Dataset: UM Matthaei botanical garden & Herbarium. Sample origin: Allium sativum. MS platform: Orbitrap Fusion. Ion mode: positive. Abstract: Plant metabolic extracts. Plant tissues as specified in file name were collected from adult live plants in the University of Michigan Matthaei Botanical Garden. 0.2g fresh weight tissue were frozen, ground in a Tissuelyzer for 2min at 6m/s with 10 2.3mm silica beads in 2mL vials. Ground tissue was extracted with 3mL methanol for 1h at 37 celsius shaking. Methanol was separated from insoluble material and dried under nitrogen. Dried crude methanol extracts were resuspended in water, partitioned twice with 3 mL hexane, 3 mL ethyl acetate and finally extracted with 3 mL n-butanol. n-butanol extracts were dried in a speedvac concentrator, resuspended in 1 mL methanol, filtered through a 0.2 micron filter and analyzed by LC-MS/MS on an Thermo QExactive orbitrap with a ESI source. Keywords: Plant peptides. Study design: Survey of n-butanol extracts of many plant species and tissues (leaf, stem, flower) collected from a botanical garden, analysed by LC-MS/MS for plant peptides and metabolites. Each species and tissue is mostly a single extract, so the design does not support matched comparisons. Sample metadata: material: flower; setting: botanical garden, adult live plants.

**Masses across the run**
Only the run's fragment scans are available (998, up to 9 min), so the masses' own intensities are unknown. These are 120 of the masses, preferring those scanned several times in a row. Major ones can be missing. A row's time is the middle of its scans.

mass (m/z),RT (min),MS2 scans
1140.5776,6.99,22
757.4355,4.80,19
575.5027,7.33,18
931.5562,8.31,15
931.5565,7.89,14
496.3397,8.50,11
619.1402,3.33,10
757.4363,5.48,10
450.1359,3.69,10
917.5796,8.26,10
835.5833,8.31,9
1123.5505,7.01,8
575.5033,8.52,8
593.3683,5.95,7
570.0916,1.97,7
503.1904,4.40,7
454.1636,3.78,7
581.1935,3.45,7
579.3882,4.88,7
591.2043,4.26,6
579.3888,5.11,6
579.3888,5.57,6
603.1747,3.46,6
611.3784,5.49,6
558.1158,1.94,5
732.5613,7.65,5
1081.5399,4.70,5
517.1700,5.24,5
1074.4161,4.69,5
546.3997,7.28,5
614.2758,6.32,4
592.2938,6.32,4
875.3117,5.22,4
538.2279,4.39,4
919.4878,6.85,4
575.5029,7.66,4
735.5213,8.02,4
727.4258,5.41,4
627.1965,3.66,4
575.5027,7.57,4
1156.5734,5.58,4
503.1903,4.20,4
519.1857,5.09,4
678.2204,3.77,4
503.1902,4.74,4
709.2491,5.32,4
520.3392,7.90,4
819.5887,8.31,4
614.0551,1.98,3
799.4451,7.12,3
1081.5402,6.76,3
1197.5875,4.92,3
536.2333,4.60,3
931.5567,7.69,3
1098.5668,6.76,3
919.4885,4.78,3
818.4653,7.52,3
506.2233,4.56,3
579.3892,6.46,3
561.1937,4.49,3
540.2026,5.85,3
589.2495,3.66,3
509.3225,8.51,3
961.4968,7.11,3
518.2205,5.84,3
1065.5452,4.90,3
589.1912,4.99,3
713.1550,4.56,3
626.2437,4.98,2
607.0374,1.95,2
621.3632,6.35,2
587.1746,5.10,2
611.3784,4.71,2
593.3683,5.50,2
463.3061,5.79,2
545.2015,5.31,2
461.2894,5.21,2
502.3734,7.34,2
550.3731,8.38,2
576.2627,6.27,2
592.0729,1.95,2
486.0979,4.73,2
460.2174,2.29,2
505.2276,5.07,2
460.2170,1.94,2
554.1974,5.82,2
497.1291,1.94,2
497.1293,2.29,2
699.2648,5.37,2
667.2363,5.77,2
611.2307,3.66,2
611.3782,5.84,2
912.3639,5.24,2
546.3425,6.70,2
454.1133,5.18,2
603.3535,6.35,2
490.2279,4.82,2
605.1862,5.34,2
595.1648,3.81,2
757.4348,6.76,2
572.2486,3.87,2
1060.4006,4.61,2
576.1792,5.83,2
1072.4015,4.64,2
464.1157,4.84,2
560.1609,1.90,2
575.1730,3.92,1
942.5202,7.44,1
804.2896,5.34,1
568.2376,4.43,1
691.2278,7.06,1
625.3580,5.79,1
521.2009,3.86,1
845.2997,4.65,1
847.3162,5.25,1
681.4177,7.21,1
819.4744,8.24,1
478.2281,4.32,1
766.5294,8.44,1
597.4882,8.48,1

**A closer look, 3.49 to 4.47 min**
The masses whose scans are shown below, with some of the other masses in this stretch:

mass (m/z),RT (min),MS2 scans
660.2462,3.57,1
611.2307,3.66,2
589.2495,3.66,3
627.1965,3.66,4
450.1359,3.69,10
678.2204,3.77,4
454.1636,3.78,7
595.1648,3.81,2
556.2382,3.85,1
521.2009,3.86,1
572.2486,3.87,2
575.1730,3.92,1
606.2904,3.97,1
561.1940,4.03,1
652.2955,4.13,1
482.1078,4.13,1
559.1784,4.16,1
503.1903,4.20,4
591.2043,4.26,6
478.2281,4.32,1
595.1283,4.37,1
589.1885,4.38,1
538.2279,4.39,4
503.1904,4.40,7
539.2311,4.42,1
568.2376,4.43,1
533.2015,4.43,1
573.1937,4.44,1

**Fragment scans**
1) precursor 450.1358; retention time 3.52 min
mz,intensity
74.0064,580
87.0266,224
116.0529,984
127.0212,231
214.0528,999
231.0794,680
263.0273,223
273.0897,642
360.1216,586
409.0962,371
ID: Likely formula C17H27N3O7S2 ([M+H]+, ion C17H28N3O7S2+). (p = 0.89). Likely class: Carboxylic acids and derivatives.
Peak formulas, by exact mass: 409.0962: C14H23N3O7S2+•; 360.1216: C14H22N3O6S+ (loss of C3H6OS); 273.0897: C11H17N2O4S+; 263.0273: C9H13NO4S2+•; 214.0528: C9H12NO3S+; 127.0212: C6H7OS+; 116.0529: C5H10NS+; 87.0266: C4H7S+; 74.0064: C2H4NS+
Chance of each structure for C17H27N3O7S2 [M+H]+: C=CCSCC(NC(=O)CCC(N)C(=O)O)C(=O)NC(C[S+]([O-])CC=C)C(=O)O (in silico), p=13%; not listed, p=87%

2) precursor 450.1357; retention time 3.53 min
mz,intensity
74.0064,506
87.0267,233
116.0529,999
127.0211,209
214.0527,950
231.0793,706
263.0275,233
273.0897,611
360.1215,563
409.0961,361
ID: Likely formula C17H27N3O7S2 ([M+H]+, ion C17H28N3O7S2+). (p = 0.89). Likely class: Carboxylic acids and derivatives.
Peak formulas, by exact mass: 409.0961: C14H23N3O7S2+•; 360.1215: C14H22N3O6S+ (loss of C3H6OS); 273.0897: C11H17N2O4S+; 263.0275: C9H13NO4S2+•; 214.0527: C9H12NO3S+; 127.0211: C6H7OS+; 116.0529: C5H10NS+; 87.0267: C4H7S+; 74.0064: C2H4NS+
Chance of each structure for C17H27N3O7S2 [M+H]+: C=CCSCC(NC(=O)CCC(N)C(=O)O)C(=O)NC(C[S+]([O-])CC=C)C(=O)O (in silico), p=13%; not listed, p=87%

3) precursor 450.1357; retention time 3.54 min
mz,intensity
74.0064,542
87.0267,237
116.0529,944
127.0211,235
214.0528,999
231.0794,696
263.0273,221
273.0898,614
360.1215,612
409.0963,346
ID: Likely formula C17H27N3O7S2 ([M+H]+, ion C17H28N3O7S2+). (p = 0.89). Likely class: Carboxylic acids and derivatives.
Peak formulas, by exact mass: 409.0963: C14H23N3O7S2+•; 360.1215: C14H22N3O6S+ (loss of C3H6OS); 273.0898: C11H17N2O4S+; 263.0273: C9H13NO4S2+•; 214.0528: C9H12NO3S+; 127.0211: C6H7OS+; 116.0529: C5H10NS+; 87.0267: C4H7S+; 74.0064: C2H4NS+
Chance of each structure for C17H27N3O7S2 [M+H]+: C=CCSCC(NC(=O)CCC(N)C(=O)O)C(=O)NC(C[S+]([O-])CC=C)C(=O)O (in silico), p=13%; not listed, p=87%

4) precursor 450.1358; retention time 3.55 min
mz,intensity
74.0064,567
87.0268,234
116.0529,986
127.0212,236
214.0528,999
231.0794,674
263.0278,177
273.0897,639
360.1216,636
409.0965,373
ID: Likely formula C17H27N3O7S2 ([M+H]+, ion C17H28N3O7S2+). (p = 0.88). Likely class: Carboxylic acids and derivatives.
Peak formulas, by exact mass: 409.0965: C14H23N3O7S2+•; 360.1216: C14H22N3O6S+ (loss of C3H6OS); 273.0897: C11H17N2O4S+; 263.0278: C9H13NO4S2+•; 214.0528: C9H12NO3S+; 127.0212: C6H7OS+; 116.0529: C5H10NS+; 87.0268: C4H7S+; 74.0064: C2H4NS+
Chance of each structure for C17H27N3O7S2 [M+H]+: C=CCSCC(NC(=O)CCC(N)C(=O)O)C(=O)NC(C[S+]([O-])CC=C)C(=O)O (in silico), p=13%; not listed, p=87%

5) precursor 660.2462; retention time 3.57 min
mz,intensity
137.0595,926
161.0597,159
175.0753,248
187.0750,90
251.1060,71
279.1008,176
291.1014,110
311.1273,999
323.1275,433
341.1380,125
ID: Likely formula C29H38O16 ([M+NH4]+, ion C29H42NO16+). This scan alone may not settle the call. (p = 0.80).
Peak formulas, by exact mass: 341.1380: C20H21O5+; 323.1275: C20H19O4+; 311.1273: C19H19O4+; 291.1014: C19H15O3+; 279.1008: C18H15O3+; 251.1060: C17H15O2+; 187.0750: C12H11O2+; 175.0753: C11H11O2+; 161.0597: C10H9O2+; 137.0595: C8H9O2+

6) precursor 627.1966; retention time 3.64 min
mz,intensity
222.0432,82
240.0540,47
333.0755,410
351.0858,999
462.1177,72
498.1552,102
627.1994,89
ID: Mass differences fit C5H7NO3 to 498.1552. Tentative formulas, best first: C34H31N2O10+, score 0.11. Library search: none.

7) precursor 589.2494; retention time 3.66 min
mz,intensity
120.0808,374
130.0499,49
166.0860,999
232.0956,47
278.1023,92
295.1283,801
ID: Ion formula C28H37N4O10+; adduct and structure open. (p = 1.00). Likely class: Carboxylic acids and derivatives.
Peak formulas, by exact mass: 295.1283: C14H19N2O5+; 278.1023: C14H16NO5+; 166.0860: C9H12NO2+; 130.0499: C5H8NO3+; 120.0808: C8H10N+

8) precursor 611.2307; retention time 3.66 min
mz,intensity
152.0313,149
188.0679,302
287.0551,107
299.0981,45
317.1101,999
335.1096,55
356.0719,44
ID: Ion formula C28H36N4NaO10+; adduct and structure open. (p = 0.98). Likely class: Carboxylic acids and derivatives.
Peak formulas, by exact mass: 356.0719: C13H14N3O9+; 188.0679: C9H11NNaO2+; 152.0313: C5H7NNaO3+

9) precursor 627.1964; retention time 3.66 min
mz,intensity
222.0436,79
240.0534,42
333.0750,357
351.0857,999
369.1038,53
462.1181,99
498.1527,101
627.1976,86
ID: Mass differences fit C5H7NO3 to 498.1527. Tentative formulas, best first: C34H31N2O10+, score 0.09. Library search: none.

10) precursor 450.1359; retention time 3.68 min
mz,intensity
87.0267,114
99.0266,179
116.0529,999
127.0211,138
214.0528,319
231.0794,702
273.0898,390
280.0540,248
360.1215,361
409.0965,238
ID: Tentatively CC=CSCC(NC(=O)CCC(N)C(=O)O)C(=O)NC(CS(=O)C=CC)C(=O)O or a related isomer (C17H27N3O7S2, [M+H]+). (p = 0.51). Likely class: Carboxylic acids and derivatives.
Peak formulas, by exact mass: 409.0965: C14H23N3O7S2+•; 360.1215: C14H22N3O6S+ (loss of C3H6OS); 273.0898: C11H17N2O4S+; 214.0528: C9H12NO3S+; 127.0211: C6H7OS+; 116.0529: C5H10NS+; 99.0266: C5H7S+; 87.0267: C4H7S+

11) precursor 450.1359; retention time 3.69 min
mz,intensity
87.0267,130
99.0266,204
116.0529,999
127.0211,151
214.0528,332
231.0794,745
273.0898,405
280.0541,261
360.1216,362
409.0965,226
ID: Tentatively CC=CSCC(NC(=O)CCC(N)C(=O)O)C(=O)NC(CS(=O)C=CC)C(=O)O or a related isomer (C17H27N3O7S2, [M+H]+). (p = 0.51). Likely class: Carboxylic acids and derivatives.
Peak formulas, by exact mass: 409.0965: C14H23N3O7S2+•; 360.1216: C14H22N3O6S+ (loss of C3H6OS); 273.0898: C11H17N2O4S+; 214.0528: C9H12NO3S+; 127.0211: C6H7OS+; 116.0529: C5H10NS+; 99.0266: C5H7S+; 87.0267: C4H7S+

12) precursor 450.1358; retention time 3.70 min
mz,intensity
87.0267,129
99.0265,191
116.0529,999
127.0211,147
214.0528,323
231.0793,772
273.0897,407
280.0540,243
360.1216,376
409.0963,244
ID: Tentatively CC=CSCC(NC(=O)CCC(N)C(=O)O)C(=O)NC(CS(=O)C=CC)C(=O)O or a related isomer (C17H27N3O7S2, [M+H]+). (p = 0.51). Likely class: Carboxylic acids and derivatives.
Peak formulas, by exact mass: 409.0963: C14H23N3O7S2+•; 360.1216: C14H22N3O6S+ (loss of C3H6OS); 273.0897: C11H17N2O4S+; 214.0528: C9H12NO3S+; 127.0211: C6H7OS+; 116.0529: C5H10NS+; 99.0265: C5H7S+; 87.0267: C4H7S+

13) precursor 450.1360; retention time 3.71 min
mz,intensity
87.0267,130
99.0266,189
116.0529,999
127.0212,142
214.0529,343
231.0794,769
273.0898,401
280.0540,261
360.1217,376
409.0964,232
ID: Tentatively CC=CSCC(NC(=O)CCC(N)C(=O)O)C(=O)NC(CS(=O)C=CC)C(=O)O or a related isomer (C17H27N3O7S2, [M+H]+). (p = 0.51). Likely class: Carboxylic acids and derivatives.
Peak formulas, by exact mass: 409.0964: C14H23N3O7S2+•; 360.1217: C14H22N3O6S+ (loss of C3H6OS); 273.0898: C11H17N2O4S+; 214.0529: C9H12NO3S+; 127.0212: C6H7OS+; 116.0529: C5H10NS+; 99.0266: C5H7S+; 87.0267: C4H7S+

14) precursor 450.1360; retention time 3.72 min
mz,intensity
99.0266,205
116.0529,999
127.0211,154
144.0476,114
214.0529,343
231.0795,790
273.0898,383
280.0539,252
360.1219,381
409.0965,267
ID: Tentatively CC=CSCC(NC(=O)CCC(N)C(=O)O)C(=O)NC(CS(=O)C=CC)C(=O)O or a related isomer (C17H27N3O7S2, [M+H]+). (p = 0.51). Likely class: Carboxylic acids and derivatives.
Peak formulas, by exact mass: 409.0965: C14H23N3O7S2+•; 360.1219: C14H22N3O6S+ (loss of C3H6OS); 273.0898: C11H17N2O4S+; 214.0529: C9H12NO3S+; 144.0476: C6H10NOS+; 127.0211: C6H7OS+; 116.0529: C5H10NS+; 99.0266: C5H7S+

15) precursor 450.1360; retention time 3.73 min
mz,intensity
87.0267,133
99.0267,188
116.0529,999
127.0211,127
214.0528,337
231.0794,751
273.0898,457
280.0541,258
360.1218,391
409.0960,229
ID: Tentatively CC=CSCC(NC(=O)CCC(N)C(=O)O)C(=O)NC(CS(=O)C=CC)C(=O)O or a related isomer (C17H27N3O7S2, [M+H]+). (p = 0.51). Likely class: Carboxylic acids and derivatives.
Peak formulas, by exact mass: 409.0960: C14H23N3O7S2+•; 360.1218: C14H22N3O6S+ (loss of C3H6OS); 273.0898: C11H17N2O4S+; 214.0528: C9H12NO3S+; 127.0211: C6H7OS+; 116.0529: C5H10NS+; 99.0267: C5H7S+; 87.0267: C4H7S+

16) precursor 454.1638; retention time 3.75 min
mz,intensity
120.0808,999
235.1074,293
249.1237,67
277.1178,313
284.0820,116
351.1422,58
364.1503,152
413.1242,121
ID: Likely formula C20H27N3O7S ([M+H]+, ion C20H28N3O7S+). (p = 0.81). Likely class: Carboxylic acids and derivatives.
Peak formulas, by exact mass: 413.1242: C17H23N3O7S+•; 364.1503: C17H22N3O6+ (loss of C3H6OS); 284.0820: C12H16N2O4S+•; 277.1178: C14H17N2O4+; 249.1237: C13H17N2O3+; 235.1074: C12H15N2O3+; 120.0808: C8H10N+
Chance of each structure for C20H27N3O7S [M+H]+: C=CC[S+]([O-])CC(NC(=O)C(Cc1ccccc1)NC(=O)CCC(N)C(=O)O)C(=O)O (in silico), p=16%; not listed, p=84%

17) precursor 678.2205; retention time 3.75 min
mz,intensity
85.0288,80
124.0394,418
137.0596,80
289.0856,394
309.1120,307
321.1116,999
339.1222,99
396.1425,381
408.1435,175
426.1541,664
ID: Small ions: 124.0394 C6H6NO2+, 85.0288 C4H5O2+. Tentative formulas, best first: C35H36NO13+, score 0.13. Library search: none.

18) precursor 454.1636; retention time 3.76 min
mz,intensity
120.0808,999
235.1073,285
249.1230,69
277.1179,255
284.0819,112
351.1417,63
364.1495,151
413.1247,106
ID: Likely formula C20H27N3O7S ([M+H]+, ion C20H28N3O7S+). (p = 0.81). Likely class: Carboxylic acids and derivatives.
Peak formulas, by exact mass: 413.1247: C17H23N3O7S+•; 364.1495: C17H22N3O6+ (loss of C3H6OS); 284.0819: C12H16N2O4S+•; 277.1179: C14H17N2O4+; 249.1230: C13H17N2O3+; 235.1073: C12H15N2O3+; 120.0808: C8H10N+
Chance of each structure for C20H27N3O7S [M+H]+: C=CC[S+]([O-])CC(NC(=O)C(Cc1ccccc1)NC(=O)CCC(N)C(=O)O)C(=O)O (in silico), p=16%; not listed, p=84%

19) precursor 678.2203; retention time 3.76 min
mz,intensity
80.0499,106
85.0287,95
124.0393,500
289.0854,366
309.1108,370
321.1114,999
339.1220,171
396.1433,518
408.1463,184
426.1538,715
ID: Small ions: 124.0393 C6H6NO2+, 85.0287 C4H5O2+, 80.0499 C5H6N+. No formula scored well. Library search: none.

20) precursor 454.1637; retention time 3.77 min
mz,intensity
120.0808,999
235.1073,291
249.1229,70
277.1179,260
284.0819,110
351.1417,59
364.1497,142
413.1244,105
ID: Likely formula C20H27N3O7S ([M+H]+, ion C20H28N3O7S+). (p = 0.81). Likely class: Carboxylic acids and derivatives.
Peak formulas, by exact mass: 413.1244: C17H23N3O7S+•; 364.1497: C17H22N3O6+ (loss of C3H6OS); 284.0819: C12H16N2O4S+•; 277.1179: C14H17N2O4+; 249.1229: C13H17N2O3+; 235.1073: C12H15N2O3+; 120.0808: C8H10N+
Chance of each structure for C20H27N3O7S [M+H]+: C=CC[S+]([O-])CC(NC(=O)C(Cc1ccccc1)NC(=O)CCC(N)C(=O)O)C(=O)O (in silico), p=16%; not listed, p=84%

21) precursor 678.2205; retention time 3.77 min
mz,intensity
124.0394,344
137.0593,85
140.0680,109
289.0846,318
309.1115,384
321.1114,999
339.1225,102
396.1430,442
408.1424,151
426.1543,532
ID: Small ions: 124.0394 C6H6NO2+. Tentative formulas, best first: C26H41NNaO18+, score 0.16; C32H40NO13S+, score 0.11; C35H36NO13+, score 0.10. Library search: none.

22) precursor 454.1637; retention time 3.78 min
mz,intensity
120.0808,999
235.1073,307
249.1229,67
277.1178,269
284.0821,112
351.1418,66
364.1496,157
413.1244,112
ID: Likely formula C20H27N3O7S ([M+H]+, ion C20H28N3O7S+). (p = 0.81). Likely class: Carboxylic acids and derivatives.
Peak formulas, by exact mass: 413.1244: C17H23N3O7S+•; 364.1496: C17H22N3O6+ (loss of C3H6OS); 284.0821: C12H16N2O4S+•; 277.1178: C14H17N2O4+; 249.1229: C13H17N2O3+; 235.1073: C12H15N2O3+; 120.0808: C8H10N+
Chance of each structure for C20H27N3O7S [M+H]+: C=CC[S+]([O-])CC(NC(=O)C(Cc1ccccc1)NC(=O)CCC(N)C(=O)O)C(=O)O (in silico), p=16%; not listed, p=84%

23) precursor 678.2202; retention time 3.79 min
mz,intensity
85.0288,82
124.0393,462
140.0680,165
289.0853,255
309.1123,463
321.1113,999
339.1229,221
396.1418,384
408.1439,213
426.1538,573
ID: Small ions: 124.0393 C6H6NO2+, 85.0288 C4H5O2+. Tentative formulas, best first: C35H36NO13+, score 0.16. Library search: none.

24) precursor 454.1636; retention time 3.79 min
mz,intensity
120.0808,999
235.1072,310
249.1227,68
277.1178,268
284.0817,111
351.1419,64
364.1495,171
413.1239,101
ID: Likely formula C20H27N3O7S ([M+H]+, ion C20H28N3O7S+). (p = 0.81). Likely class: Carboxylic acids and derivatives.
Peak formulas, by exact mass: 413.1239: C17H23N3O7S+•; 364.1495: C17H22N3O6+ (loss of C3H6OS); 284.0817: C12H16N2O4S+•; 277.1178: C14H17N2O4+; 249.1227: C13H17N2O3+; 235.1072: C12H15N2O3+; 120.0808: C8H10N+
Chance of each structure for C20H27N3O7S [M+H]+: C=CC[S+]([O-])CC(NC(=O)C(Cc1ccccc1)NC(=O)CCC(N)C(=O)O)C(=O)O (in silico), p=16%; not listed, p=84%

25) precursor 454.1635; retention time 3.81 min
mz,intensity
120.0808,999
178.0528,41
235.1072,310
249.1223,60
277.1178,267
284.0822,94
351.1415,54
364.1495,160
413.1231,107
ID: Likely formula C20H27N3O7S ([M+H]+, ion C20H28N3O7S+). (p = 0.80). Likely class: Carboxylic acids and derivatives.
Peak formulas, by exact mass: 413.1231: C17H23N3O7S+•; 364.1495: C17H22N3O6+ (loss of C3H6OS); 277.1178: C14H17N2O4+; 249.1223: C13H17N2O3+; 235.1072: C12H15N2O3+; 178.0528: C6H12NO3S+; 120.0808: C8H10N+
Chance of each structure for C20H27N3O7S [M+H]+: C=CC[S+]([O-])CC(NC(=O)C(Cc1ccccc1)NC(=O)CCC(N)C(=O)O)C(=O)O (in silico), p=16%; not listed, p=84%

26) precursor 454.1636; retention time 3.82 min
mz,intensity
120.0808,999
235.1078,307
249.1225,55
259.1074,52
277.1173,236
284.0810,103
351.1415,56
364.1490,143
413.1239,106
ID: Likely formula C20H27N3O7S ([M+H]+, ion C20H28N3O7S+). (p = 0.80). Likely class: Carboxylic acids and derivatives.
Peak formulas, by exact mass: 413.1239: C17H23N3O7S+•; 364.1490: C17H22N3O6+ (loss of C3H6OS); 284.0810: C9H18NO7S+; 277.1173: C14H17N2O4+; 259.1074: C14H15N2O3+; 249.1225: C13H17N2O3+; 235.1078: C12H15N2O3+; 120.0808: C8H10N+
Chance of each structure for C20H27N3O7S [M+H]+: C=CC[S+]([O-])CC(NC(=O)C(Cc1ccccc1)NC(=O)CCC(N)C(=O)O)C(=O)O (in silico), p=16%; not listed, p=84%

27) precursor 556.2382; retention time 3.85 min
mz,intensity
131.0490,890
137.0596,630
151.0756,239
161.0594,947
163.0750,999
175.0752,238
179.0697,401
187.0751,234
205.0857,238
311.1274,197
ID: Tentatively COc1cc(C(OC2OC(CO)C(O)C(O)C2O)C(CO)Oc2ccc(C=CCO)cc2OC)ccc1O or a related isomer (C26H34O12, [M+NH4]+). (p = 0.53).
Peak formulas, by exact mass: 205.0857: C12H13O3+; 187.0751: C12H11O2+; 179.0697: C10H11O3+; 175.0752: C11H11O2+; 163.0750: C10H11O2+; 161.0594: C10H9O2+; 151.0756: C9H11O2+; 137.0596: C8H9O2+; 131.0490: C9H7O+

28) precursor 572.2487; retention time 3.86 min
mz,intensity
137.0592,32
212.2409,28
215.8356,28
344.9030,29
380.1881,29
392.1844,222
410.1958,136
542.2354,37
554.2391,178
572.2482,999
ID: Likely formula C30H37NO10 ([M+H]+, ion C30H38NO10+). (p = 0.85).
Peak formulas, by exact mass: 572.2482: C30H38NO10+ (precursor); 554.2391: C30H36NO9+ (loss of H2O); 542.2354: C29H36NO9+ (loss of CH2O); 410.1958: C24H28NO5+; 392.1844: C24H26NO4+; 137.0592: C8H9O2+

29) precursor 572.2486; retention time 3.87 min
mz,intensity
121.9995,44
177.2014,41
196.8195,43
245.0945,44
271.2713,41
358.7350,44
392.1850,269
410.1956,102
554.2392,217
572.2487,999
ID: Mass differences fit H2O to 554.2392, C6H10O5 to 410.1956, C6H12O6 to 392.1850. Tentative formulas, best first: C30H38NO10+, score 0.87. The first would be C30H37NO10 as [M+H]+. Under C30H38NO10+: assigned product ions: 554.2392 C30H36NO9+, 410.1956 C24H28NO5+, 392.1850 C24H26NO4+. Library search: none.

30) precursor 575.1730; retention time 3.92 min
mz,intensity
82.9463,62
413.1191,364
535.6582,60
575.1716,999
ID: Tentative composition C26H32NaO13+. (p = 0.81).
Peak formulas, by exact mass: 575.1716: C26H32NaO13+ (precursor); 413.1191: C20H22NaO8+
Chance of each structure for C26H32O13 [M+Na]+: 6-(3-Hydroxy-3-methylbutyl)taxifolin 7-O-.beta.-glucoside, CC(C)(O)CCc1c(OC2OC(CO)C(O)C(O)C2O)cc2c(c1O)C(=O)C(O)C(c1ccc(O)c(O)c1)O2, p=12%; not listed, p=88%

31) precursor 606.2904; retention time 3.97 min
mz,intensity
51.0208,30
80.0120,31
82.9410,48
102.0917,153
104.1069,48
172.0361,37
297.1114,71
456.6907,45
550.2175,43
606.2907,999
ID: Small ions: 104.1069 C5H14NO+, 102.0917 C5H12NO+. No formula scored well. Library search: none.

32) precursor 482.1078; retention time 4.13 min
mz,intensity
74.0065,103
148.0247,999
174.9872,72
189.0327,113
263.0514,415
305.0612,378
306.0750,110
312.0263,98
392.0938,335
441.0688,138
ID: Mass differences fit C6H8O6 to 306.0750. Tentative formulas, best first: C16H24N3O12S+, score 0.41. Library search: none.

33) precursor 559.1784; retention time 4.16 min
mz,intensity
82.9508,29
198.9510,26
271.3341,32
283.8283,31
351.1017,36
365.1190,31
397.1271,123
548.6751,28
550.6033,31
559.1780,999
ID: Tentative composition C26H32NaO12+.

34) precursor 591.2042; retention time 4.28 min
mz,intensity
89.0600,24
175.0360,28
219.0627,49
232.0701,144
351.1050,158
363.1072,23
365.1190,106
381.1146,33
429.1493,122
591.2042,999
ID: Tentatively Citrusin B, COc1cc(C(O)C(CO)Oc2c(OC)cc(C=CCO)cc2OC)ccc1OC1OC(CO)C(O)C(O)C1O or a related isomer (C27H36O13, [M+Na]+). (p = 0.60). Likely class: Lignan glycosides.
Peak formulas, by exact mass: 591.2042: C27H36NaO13+ (precursor); 381.1146: C16H22NaO9+; 365.1190: C16H22NaO8+; 363.1072: C18H19O8+; 351.1050: C15H20NaO8+; 232.0701: C11H13NaO4+•; 219.0627: C10H12NaO4+; 175.0360: C8H8NaO3+; 89.0600: C4H9O2+

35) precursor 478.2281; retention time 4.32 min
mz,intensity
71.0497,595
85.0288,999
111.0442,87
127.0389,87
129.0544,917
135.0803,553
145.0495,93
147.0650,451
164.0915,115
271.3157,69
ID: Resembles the [M+NH4]+ spectrum of Lusitanicoside (C=CCc1ccc(OC2OC(COC3OC(C)C(O)C(O)C3O)C(O)C(O)C2O)cc1, m/z 460.2177); the precursor differs by +H2O. 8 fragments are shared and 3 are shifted. That gives C21H36NO11+. The link is tentative.
Peak formulas, by exact mass: 164.0915: C6H14NO4+; 147.0650: C6H11O4+; 145.0495: C6H9O4+; 135.0803: C9H11O+; 129.0544: C6H9O3+; 127.0389: C6H7O3+; 111.0442: C6H7O2+; 85.0288: C4H5O2+; 71.0497: C4H7O+

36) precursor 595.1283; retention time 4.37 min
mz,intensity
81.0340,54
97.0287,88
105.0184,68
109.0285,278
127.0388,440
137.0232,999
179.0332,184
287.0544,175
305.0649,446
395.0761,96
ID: Likely formula C26H26O16 ([M+H]+, ion C26H27O16+). (p = 0.84).
Peak formulas, by exact mass: 395.0761: C21H15O8+; 305.0649: C15H13O7+; 287.0544: C15H11O6+; 179.0332: C9H7O4+; 137.0232: C7H5O3+; 127.0388: C6H7O3+; 109.0285: C6H5O2+; 105.0184: C3H5O4+; 97.0287: C5H5O2+; 81.0340: C5H5O+

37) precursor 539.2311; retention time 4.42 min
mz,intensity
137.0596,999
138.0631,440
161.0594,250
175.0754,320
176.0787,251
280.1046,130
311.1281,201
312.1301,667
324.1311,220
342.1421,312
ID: Ion formula C26H36NO11+; adduct and structure open. What was isolated is the M+1 isotope of that ion. (p = 0.92)

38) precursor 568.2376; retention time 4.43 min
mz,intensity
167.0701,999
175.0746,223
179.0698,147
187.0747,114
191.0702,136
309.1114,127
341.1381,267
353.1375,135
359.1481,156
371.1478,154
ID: Tentatively Scorzonoside, COc1cc(C2Oc3c(OC)cc(C=CCO)cc3C2CO)cc(OC)c1OC1OC(CO)C(O)C(O)C1O or a related isomer (C27H34O12, [M+NH4]+). (p = 0.52). Likely class: 2-arylbenzofuran flavonoids.
Peak formulas, by exact mass: 371.1478: C21H23O6+; 359.1481: C20H23O6+; 341.1381: C20H21O5+; 309.1114: C19H17O4+; 191.0702: C11H11O3+; 187.0747: C12H11O2+; 179.0698: C10H11O3+; 175.0746: C11H11O2+; 167.0701: C9H11O3+
Chance of each structure for C27H34O12 [M+NH4]+: Scorzonoside, COc1cc(C2Oc3c(OC)cc(C=CCO)cc3C2CO)cc(OC)c1OC1OC(CO)C(O)C(O)C1O, p=13%; COc1cc(C2Oc3c(OC)cc(C=CCO)cc3C2COC2OC(CO)C(O)C(O)C2O)cc(OC)c1O, p=4%; not listed, p=83%

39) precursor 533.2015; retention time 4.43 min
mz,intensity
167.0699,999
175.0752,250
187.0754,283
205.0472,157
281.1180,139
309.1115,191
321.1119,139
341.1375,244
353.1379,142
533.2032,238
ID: Appears at about the same time as scan 38, and together they fit one molecule, C27H34O12, as [M+NH4]+ there and [M+H-H2O]+ here. Without that clue: Tentatively COc1cc(C2Oc3c(OC)cc(C=CCO)cc3C2COC2OC(CO)C(O)C(O)C2O)cc(OC)c1O or a related isomer (C27H34O12, [M+H-H2O]+). (p = 0.51). Likely class: 2-arylbenzofuran flavonoids.
Peak formulas, by exact mass: 533.2032: C27H33O11+ (precursor); 353.1379: C21H21O5+; 341.1375: C20H21O5+; 321.1119: C20H17O4+; 309.1115: C19H17O4+; 281.1180: C18H17O3+; 187.0754: C12H11O2+; 175.0752: C11H11O2+; 167.0699: C9H11O3+

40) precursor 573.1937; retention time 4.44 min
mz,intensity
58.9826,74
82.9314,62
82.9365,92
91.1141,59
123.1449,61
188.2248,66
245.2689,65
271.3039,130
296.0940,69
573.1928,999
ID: Comes out with scan 38, and together they fit one molecule, C27H34O12, as [M+NH4]+ there and [M+Na]+ here. So this ion is probably C27H34NaO12+.

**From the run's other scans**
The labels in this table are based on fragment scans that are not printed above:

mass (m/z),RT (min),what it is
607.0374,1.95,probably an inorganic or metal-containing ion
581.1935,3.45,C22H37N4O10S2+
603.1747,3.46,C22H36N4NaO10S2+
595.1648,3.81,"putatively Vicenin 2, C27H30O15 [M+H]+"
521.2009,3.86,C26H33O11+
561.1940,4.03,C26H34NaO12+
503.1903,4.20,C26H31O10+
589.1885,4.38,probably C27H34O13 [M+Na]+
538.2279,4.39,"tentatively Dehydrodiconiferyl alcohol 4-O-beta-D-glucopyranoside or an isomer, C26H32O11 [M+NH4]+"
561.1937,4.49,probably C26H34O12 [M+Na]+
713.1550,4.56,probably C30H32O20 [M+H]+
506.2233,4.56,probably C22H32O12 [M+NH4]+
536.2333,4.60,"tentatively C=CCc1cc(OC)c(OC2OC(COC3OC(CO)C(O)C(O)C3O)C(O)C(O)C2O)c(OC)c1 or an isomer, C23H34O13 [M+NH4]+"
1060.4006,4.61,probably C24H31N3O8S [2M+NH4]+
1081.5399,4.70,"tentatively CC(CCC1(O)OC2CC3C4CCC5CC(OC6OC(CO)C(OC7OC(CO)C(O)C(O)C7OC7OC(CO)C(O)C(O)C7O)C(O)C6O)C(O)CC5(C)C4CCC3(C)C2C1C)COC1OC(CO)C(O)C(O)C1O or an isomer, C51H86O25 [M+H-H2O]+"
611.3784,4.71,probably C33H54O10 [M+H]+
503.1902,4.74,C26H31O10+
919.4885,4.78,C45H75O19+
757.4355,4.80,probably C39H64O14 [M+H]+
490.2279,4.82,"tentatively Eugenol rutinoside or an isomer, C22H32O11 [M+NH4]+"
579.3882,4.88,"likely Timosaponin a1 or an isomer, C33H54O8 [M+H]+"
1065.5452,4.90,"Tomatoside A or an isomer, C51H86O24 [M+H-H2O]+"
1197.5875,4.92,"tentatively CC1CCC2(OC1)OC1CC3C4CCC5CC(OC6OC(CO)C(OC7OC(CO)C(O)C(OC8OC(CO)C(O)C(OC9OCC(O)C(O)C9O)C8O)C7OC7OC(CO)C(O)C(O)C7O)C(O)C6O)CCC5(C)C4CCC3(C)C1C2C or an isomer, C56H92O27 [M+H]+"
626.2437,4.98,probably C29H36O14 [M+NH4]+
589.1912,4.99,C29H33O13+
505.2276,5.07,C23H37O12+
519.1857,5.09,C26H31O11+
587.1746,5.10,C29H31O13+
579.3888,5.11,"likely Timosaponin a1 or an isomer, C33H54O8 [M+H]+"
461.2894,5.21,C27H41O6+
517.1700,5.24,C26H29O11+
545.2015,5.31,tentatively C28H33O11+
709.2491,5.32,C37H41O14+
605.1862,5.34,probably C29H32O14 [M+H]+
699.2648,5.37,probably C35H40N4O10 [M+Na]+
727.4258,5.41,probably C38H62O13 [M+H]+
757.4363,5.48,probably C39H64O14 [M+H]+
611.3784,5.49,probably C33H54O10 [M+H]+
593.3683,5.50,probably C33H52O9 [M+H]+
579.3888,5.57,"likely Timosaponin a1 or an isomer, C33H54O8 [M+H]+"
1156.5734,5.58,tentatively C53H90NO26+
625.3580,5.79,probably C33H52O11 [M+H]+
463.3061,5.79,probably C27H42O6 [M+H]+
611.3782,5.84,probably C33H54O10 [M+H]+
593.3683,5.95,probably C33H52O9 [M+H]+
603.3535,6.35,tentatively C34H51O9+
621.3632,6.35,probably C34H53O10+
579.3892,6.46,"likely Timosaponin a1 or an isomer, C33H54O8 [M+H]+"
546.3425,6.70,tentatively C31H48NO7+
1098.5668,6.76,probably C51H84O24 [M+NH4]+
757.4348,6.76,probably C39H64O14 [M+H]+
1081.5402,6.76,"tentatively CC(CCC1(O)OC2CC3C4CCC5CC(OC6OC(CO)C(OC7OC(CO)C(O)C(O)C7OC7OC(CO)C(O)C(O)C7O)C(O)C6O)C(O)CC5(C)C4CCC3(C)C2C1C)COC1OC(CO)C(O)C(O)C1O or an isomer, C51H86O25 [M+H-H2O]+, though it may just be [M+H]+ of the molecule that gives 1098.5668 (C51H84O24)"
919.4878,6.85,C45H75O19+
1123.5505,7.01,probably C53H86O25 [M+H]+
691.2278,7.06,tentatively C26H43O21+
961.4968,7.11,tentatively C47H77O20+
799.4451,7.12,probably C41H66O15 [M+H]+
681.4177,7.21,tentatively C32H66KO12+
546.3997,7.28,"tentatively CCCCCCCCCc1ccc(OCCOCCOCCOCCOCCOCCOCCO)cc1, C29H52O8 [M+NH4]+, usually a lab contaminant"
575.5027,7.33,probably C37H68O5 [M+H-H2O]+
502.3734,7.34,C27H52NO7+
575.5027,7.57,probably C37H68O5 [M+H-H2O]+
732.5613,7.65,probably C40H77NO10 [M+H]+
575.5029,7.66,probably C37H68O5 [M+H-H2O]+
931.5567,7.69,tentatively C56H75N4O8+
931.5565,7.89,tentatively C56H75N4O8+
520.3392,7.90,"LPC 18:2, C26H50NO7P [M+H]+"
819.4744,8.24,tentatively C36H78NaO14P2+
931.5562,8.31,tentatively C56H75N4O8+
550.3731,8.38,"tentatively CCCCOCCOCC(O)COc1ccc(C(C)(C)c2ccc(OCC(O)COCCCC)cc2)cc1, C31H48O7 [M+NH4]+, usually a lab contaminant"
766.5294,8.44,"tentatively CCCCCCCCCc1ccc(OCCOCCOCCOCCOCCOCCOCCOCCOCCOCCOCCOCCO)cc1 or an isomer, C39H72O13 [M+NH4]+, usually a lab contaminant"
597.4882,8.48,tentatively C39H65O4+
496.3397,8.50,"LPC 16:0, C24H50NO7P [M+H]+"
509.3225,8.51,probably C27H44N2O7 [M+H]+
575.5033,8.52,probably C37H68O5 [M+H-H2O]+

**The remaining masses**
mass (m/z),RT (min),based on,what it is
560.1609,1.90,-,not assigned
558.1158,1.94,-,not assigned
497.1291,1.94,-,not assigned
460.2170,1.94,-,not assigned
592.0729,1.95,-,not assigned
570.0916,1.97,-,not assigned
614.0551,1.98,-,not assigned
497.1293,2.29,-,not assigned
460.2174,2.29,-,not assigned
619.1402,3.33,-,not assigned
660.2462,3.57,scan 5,probably C29H38O16 [M+NH4]+
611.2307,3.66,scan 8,C28H36N4NaO10+
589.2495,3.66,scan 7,C28H37N4O10+
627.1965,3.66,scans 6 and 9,not assigned
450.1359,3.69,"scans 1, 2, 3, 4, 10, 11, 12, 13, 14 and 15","tentatively CC=CSCC(NC(=O)CCC(N)C(=O)O)C(=O)NC(CS(=O)C=CC)C(=O)O or an isomer, C17H27N3O7S2 [M+H]+"
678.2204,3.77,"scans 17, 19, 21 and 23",not assigned
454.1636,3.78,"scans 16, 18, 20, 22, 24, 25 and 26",probably C20H27N3O7S [M+H]+
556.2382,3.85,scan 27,"tentatively COc1cc(C(OC2OC(CO)C(O)C(O)C2O)C(CO)Oc2ccc(C=CCO)cc2OC)ccc1O or an isomer, C26H34O12 [M+NH4]+"
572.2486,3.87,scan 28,probably C30H37NO10 [M+H]+
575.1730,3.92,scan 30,tentatively C26H32NaO13+
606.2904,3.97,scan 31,not assigned
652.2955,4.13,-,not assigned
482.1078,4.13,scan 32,not assigned
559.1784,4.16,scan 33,tentatively C26H32NaO12+
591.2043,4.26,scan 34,"tentatively Citrusin B or an isomer, C27H36O13 [M+Na]+"
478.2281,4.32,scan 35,C21H36NO11+
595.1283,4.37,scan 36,probably C26H26O16 [M+H]+
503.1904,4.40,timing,probably [M+H-H2O]+ of the molecule that gives 538.2279 (C26H32O11)
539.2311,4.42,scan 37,perhaps an isotope peak of C26H36NO11+
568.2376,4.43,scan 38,"tentatively Scorzonoside or an isomer, C27H34O12 [M+NH4]+"
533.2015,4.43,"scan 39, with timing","tentatively COc1cc(C2Oc3c(OC)cc(C=CCO)cc3C2COC2OC(CO)C(O)C(O)C2O)cc(OC)c1O or an isomer, C27H34O12 [M+H-H2O]+, though it may just be [M+H-H2O]+ of the molecule that gives 568.2376 (tentatively Scorzonoside or an isomer)"
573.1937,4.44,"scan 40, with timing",probably [M+Na]+ of the molecule that gives 568.2376 (tentatively Scorzonoside or an isomer)
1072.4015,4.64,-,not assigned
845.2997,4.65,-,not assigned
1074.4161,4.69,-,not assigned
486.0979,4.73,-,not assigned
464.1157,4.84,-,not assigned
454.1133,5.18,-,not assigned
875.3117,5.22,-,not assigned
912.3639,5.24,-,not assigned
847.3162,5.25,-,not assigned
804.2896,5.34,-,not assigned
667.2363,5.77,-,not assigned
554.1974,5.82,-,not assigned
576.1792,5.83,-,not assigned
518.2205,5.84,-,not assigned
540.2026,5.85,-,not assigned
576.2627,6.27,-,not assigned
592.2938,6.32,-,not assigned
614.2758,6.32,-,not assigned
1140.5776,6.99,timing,probably [M+NH4]+ of the molecule that gives 1123.5505 (C53H86O25)
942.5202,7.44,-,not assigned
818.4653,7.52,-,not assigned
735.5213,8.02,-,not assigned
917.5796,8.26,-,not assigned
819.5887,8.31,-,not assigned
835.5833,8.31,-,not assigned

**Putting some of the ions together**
- At 4.39 min, 2 masses probably come from one molecule, tentatively Dehydrodiconiferyl alcohol 4-O-beta-D-glucopyranoside or an isomer (C26H32O11): 538.2279 [M+NH4]+ and 503.1904 [M+H-H2O]+.
- At 4.43 min, 2 masses probably come from one molecule, tentatively Scorzonoside or an isomer (C27H34O12): 568.2376 [M+NH4]+ and 573.1937 [M+Na]+.
- At 7.01 min, 2 masses probably come from one molecule, C53H86O25: 1123.5505 [M+H]+ and 1140.5776 [M+NH4]+.